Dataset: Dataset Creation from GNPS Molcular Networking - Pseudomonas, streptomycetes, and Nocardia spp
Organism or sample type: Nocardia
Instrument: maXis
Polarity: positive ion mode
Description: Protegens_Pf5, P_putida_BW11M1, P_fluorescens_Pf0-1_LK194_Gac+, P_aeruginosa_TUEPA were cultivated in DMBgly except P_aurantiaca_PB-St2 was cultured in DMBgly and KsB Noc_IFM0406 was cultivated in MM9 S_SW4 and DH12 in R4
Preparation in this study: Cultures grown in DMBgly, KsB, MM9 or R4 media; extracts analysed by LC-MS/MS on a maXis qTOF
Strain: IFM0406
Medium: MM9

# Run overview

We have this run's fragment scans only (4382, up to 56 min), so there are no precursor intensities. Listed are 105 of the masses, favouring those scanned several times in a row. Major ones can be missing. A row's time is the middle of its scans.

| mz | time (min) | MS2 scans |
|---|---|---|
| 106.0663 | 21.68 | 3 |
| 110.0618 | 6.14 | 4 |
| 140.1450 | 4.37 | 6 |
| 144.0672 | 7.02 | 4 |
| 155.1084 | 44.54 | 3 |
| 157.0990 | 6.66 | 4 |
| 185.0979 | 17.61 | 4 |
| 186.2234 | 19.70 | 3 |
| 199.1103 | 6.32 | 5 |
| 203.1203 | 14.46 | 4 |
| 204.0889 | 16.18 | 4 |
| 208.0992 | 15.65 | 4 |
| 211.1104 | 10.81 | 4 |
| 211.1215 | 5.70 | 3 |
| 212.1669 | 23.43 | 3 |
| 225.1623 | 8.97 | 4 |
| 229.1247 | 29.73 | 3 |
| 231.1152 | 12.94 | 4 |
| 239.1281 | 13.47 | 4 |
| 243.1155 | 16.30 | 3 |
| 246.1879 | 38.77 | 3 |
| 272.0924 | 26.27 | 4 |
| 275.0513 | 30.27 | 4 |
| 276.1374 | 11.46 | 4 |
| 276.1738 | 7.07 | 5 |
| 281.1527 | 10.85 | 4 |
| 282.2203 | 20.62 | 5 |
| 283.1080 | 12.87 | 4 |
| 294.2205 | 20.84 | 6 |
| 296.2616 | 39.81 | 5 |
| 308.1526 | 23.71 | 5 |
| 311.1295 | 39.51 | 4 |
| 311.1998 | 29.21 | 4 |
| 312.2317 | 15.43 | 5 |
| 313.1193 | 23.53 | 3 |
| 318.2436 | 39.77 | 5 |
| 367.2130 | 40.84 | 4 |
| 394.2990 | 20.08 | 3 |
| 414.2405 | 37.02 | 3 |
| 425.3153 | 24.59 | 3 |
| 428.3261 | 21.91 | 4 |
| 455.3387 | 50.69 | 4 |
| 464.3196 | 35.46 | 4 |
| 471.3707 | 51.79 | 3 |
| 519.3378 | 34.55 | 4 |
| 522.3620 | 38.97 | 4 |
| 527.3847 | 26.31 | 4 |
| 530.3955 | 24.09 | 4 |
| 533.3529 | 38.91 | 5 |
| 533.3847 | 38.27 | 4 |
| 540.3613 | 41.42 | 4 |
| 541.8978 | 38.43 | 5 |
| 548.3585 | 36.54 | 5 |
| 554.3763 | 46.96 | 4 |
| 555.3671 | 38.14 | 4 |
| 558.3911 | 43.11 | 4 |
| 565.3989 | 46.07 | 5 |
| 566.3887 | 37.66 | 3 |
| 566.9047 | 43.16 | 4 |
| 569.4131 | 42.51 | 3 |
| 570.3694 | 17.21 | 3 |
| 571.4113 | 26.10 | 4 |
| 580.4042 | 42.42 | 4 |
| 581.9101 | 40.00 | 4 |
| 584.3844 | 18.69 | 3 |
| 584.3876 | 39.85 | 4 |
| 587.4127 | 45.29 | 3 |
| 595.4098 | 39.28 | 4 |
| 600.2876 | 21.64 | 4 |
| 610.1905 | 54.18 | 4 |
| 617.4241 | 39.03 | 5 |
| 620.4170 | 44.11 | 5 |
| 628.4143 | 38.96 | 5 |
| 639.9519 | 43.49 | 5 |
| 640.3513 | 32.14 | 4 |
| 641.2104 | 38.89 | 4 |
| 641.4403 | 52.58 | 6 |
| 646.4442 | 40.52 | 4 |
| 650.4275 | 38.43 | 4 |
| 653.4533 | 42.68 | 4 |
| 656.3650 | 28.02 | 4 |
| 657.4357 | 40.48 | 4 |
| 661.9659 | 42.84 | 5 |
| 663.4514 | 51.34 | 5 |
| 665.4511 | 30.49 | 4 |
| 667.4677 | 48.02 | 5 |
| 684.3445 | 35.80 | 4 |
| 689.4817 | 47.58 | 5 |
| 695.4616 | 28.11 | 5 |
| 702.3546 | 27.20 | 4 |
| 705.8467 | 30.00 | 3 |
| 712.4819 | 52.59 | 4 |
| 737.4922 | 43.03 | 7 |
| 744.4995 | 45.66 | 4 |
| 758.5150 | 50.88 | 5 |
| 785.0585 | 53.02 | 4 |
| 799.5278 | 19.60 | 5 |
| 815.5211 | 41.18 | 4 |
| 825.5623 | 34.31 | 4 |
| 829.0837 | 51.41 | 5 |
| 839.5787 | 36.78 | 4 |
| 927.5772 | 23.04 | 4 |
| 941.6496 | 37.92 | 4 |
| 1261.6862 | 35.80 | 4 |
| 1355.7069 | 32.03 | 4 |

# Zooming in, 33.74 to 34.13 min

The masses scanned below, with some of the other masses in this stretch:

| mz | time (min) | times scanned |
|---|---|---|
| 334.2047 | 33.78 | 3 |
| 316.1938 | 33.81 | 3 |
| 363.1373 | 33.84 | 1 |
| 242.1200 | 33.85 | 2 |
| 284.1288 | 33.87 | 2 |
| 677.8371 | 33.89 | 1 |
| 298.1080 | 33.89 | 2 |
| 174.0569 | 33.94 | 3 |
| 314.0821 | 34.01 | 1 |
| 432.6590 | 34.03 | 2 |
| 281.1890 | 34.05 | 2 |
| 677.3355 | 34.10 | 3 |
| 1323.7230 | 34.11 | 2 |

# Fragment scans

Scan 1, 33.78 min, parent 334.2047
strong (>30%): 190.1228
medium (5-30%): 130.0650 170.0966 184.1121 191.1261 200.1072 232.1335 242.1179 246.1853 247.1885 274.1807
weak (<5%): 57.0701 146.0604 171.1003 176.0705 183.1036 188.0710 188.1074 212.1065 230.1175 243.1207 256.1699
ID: Assigned ions: 246.1853 C16H24NO+, 200.1072 C13H14NO+, 190.1228 C12H16NO+, 170.0966 C12H12N+. C19H28NO4+; most likely C19H27NO4 as [M+H]+. No structure assigned.

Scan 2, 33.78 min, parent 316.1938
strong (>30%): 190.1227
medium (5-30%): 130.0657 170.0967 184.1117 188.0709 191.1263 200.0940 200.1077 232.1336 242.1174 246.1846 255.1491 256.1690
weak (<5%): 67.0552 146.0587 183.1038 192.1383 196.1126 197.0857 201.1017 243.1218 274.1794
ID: Elutes with scan 1, and the two masses fit one molecule, C19H27NO4, as [M+H]+ there and [M+H-H2O]+ here. So this ion is probably C19H26NO3+.

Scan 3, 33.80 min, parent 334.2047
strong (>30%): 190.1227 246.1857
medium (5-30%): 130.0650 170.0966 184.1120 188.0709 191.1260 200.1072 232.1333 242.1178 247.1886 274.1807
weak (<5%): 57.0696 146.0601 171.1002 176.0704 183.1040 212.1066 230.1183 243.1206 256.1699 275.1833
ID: Fragments: 246.1857 C16H24NO+, 190.1227 C12H16NO+. C19H28NO4+; most likely C19H27NO4 as [M+H]+. No structure assigned.

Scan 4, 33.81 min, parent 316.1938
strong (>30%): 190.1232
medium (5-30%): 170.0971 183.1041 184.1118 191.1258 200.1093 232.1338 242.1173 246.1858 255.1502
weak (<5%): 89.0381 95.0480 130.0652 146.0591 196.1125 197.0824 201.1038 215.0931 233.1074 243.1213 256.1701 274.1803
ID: Elutes with scan 1, and the two masses fit one molecule, C19H27NO4, as [M+H]+ there and [M+H-H2O]+ here. So this ion is probably C19H26NO3+.

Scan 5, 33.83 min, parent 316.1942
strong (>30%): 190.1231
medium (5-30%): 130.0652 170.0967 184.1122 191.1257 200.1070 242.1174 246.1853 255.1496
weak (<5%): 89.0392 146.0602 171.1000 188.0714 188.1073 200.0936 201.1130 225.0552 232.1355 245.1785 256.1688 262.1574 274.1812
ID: Comes out with scan 1, and the two masses fit one molecule, C19H27NO4, as [M+H]+ there and [M+H-H2O]+ here. So this ion is probably C19H26NO3+.

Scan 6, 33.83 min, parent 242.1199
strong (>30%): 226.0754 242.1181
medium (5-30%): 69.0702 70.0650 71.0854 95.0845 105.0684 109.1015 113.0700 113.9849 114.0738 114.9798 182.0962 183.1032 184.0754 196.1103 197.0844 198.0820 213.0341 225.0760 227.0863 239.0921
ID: Neutral losses: C2H4O2 to 182.0962. C15H16NO2+; most likely C15H15NO2 as [M+H]+. No structure assigned.

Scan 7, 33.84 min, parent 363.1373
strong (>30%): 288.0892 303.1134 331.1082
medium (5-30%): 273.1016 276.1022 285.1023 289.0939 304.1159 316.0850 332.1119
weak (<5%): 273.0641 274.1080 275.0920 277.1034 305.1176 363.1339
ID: Neutral losses: CH4O to 331.1082, C2H4O2 to 303.1134. Fragments: 331.1082 C20H15N2O3+, 303.1134 C19H15N2O2+, 276.1022 C18H14NO2+, 273.1016 C18H13N2O+. C21H19N2O4+; most likely C21H18N2O4 as [M+H]+. No structure assigned.

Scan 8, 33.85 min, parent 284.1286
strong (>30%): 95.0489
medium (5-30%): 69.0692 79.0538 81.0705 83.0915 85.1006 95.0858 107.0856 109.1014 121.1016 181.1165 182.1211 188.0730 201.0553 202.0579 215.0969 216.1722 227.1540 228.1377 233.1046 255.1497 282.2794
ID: Small ions: 121.1016 C9H13+, 107.0856 C8H11+, 95.0858 C7H11+, 85.1006 C6H13+, 81.0705 C6H9+. Candidate ion formulas, none certain: C10H23NO6P+, score 0.14.

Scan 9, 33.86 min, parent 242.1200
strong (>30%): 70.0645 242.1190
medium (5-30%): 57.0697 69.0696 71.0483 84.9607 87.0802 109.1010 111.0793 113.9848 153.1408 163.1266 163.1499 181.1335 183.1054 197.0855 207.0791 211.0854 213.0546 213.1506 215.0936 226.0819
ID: Assigned product ions: 71.0483 C4H7O+, 70.0645 C4H8N+, 69.0696 C5H9+. C15H16NO2+; most likely C15H15NO2 as [M+H]+. No structure assigned.

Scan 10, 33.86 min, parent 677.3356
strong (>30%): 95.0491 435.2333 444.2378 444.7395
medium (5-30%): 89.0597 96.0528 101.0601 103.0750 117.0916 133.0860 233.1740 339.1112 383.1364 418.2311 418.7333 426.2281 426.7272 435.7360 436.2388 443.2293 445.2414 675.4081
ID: Small ions: 117.0916 C6H13O2+, 89.0597 C4H9O2+. Commonly read as 89.0597 (polyethylene glycol unit), though other structures fit.

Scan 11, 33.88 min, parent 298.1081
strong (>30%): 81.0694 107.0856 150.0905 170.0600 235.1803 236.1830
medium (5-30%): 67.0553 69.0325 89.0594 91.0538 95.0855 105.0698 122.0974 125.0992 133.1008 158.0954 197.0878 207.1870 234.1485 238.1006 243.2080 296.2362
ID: Small ions: 133.1008 C10H13+, 107.0856 C8H11+, 95.0855 C7H11+, 91.0538 C7H7+, 81.0694 C6H9+. Commonly read as 91.0538 (benzyl or tropylium), though other structures fit.

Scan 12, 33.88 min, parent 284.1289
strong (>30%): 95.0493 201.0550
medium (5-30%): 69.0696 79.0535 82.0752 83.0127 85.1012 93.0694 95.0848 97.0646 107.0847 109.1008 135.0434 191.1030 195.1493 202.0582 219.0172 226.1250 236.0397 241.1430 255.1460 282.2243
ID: Small ions: 109.1008 C8H13+, 93.0694 C7H9+, 85.1012 C6H13+, 83.0127 C4H3O2+, 69.0696 C5H9+. Candidate ion formulas, none certain: C17H18NO3+, score 0.14.

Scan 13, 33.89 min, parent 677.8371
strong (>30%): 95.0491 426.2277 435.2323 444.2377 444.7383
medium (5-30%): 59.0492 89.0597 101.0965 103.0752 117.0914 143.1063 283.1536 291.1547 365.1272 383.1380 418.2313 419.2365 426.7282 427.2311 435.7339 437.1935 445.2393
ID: Small ions: 89.0597 C4H9O2+, 59.0492 C3H7O+.

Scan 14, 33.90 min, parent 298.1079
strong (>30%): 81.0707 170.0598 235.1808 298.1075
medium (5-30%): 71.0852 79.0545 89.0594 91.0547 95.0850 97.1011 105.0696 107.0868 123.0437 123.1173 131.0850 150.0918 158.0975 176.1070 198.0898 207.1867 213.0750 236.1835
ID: Small ions: 158.0975 C11H12N+, 105.0696 C8H9+, 95.0850 C7H11+, 81.0707 C6H9+, 79.0545 C6H7+.

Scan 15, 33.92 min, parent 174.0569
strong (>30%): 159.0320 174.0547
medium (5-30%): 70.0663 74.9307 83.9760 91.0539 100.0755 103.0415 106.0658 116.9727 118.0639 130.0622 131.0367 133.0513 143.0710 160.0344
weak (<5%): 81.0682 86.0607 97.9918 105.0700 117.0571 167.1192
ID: C10H8NO2+; most likely C10H7NO2 as [M+H]+. No structure assigned.
Structure candidates for C10H7NO2 [M+H]+, most likely first:
7-methoxy-1-benzofuran-2-carbonitrile, COc1cccc2cc(C#N)oc12 0.14
7-methoxy-1-benzofuran-6-carbonitrile, COc1c(C#N)ccc2ccoc12 0.06
not listed 0.80

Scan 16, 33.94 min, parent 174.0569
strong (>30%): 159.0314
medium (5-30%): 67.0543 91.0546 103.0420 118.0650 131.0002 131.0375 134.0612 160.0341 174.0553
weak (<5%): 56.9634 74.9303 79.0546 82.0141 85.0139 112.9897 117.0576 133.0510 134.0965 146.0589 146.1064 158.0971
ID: C10H8NO2+; most likely C10H7NO2 as [M+H]+. No structure assigned.

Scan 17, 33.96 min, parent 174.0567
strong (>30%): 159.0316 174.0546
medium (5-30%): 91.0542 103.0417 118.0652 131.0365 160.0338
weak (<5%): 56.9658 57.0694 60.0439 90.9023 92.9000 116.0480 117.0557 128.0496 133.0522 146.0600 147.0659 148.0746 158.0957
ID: C10H8NO2+; most likely C10H7NO2 as [M+H]+. No structure assigned.

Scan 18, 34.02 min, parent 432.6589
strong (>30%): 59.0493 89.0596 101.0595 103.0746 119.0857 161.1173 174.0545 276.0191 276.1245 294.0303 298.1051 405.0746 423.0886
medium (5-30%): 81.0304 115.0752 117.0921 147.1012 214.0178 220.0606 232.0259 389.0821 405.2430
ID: Small ions: 119.0857 C9H11+, 117.0921 C6H13O2+, 89.0596 C4H9O2+, 59.0493 C3H7O+. Commonly read as 89.0596 (polyethylene glycol unit), though other structures fit.

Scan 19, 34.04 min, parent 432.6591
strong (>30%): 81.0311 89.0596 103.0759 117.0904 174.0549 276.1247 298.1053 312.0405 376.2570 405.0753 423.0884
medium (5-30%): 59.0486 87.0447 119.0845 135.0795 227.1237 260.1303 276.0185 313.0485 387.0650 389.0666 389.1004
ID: Small ions: 103.0759 C5H11O2+, 89.0596 C4H9O2+, 87.0447 C4H7O2+, 59.0486 C3H7O+. Commonly read as 89.0596 (polyethylene glycol unit), though other structures fit.

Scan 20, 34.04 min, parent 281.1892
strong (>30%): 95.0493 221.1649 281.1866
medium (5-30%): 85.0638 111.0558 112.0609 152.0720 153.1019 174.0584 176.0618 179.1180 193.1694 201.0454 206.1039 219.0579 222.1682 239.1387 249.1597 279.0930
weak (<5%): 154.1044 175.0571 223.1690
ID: Neutral losses: C3H6 to 239.1387, C2H4O2 to 221.1649. Assigned product ions: 239.1387 C12H19N2O3+, 221.1649 C13H21N2O+, 153.1019 C8H13N2O+, 95.0493 C6H7O+. C15H25N2O3+; most likely C15H24N2O3 as [M+H]+. No structure assigned.

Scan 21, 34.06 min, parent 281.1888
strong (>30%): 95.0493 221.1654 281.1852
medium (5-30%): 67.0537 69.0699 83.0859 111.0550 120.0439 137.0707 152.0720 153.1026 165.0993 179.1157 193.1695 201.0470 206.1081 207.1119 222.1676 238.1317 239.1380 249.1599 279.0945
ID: Neutral losses: CH4O to 249.1599, C3H6 to 239.1380, C2H4O2 to 221.1654. Assigned ions: 221.1654 C13H21N2O+, 193.1695 C12H21N2+, 153.1026 C8H13N2O+, 95.0493 C6H7O+. C15H25N2O3+; most likely C15H24N2O3 as [M+H]+. No structure assigned.

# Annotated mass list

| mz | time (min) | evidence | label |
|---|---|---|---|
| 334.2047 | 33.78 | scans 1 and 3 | probably C19H27NO4 [M+H]+ |
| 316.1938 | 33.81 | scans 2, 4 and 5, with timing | probably [M+H-H2O]+ of the molecule that gives 334.2047 (C19H27NO4) |
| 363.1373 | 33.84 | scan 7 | probably C21H18N2O4 [M+H]+ |
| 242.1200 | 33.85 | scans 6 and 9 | probably C15H15NO2 [M+H]+ |
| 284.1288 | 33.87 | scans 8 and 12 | unknown |
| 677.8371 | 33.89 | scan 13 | unknown |
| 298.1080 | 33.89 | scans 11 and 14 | unknown |
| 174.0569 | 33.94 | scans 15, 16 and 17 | probably C10H7NO2 [M+H]+ |
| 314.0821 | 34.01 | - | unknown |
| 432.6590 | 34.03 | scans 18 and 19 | unknown |
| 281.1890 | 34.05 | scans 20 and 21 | probably C15H24N2O3 [M+H]+ |
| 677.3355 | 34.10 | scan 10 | unknown |
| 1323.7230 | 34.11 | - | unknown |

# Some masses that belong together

- At 33.78 min, 2 masses probably come from one molecule, C19H27NO4: 334.2047 [M+H]+ and 316.1938 [M+H-H2O]+.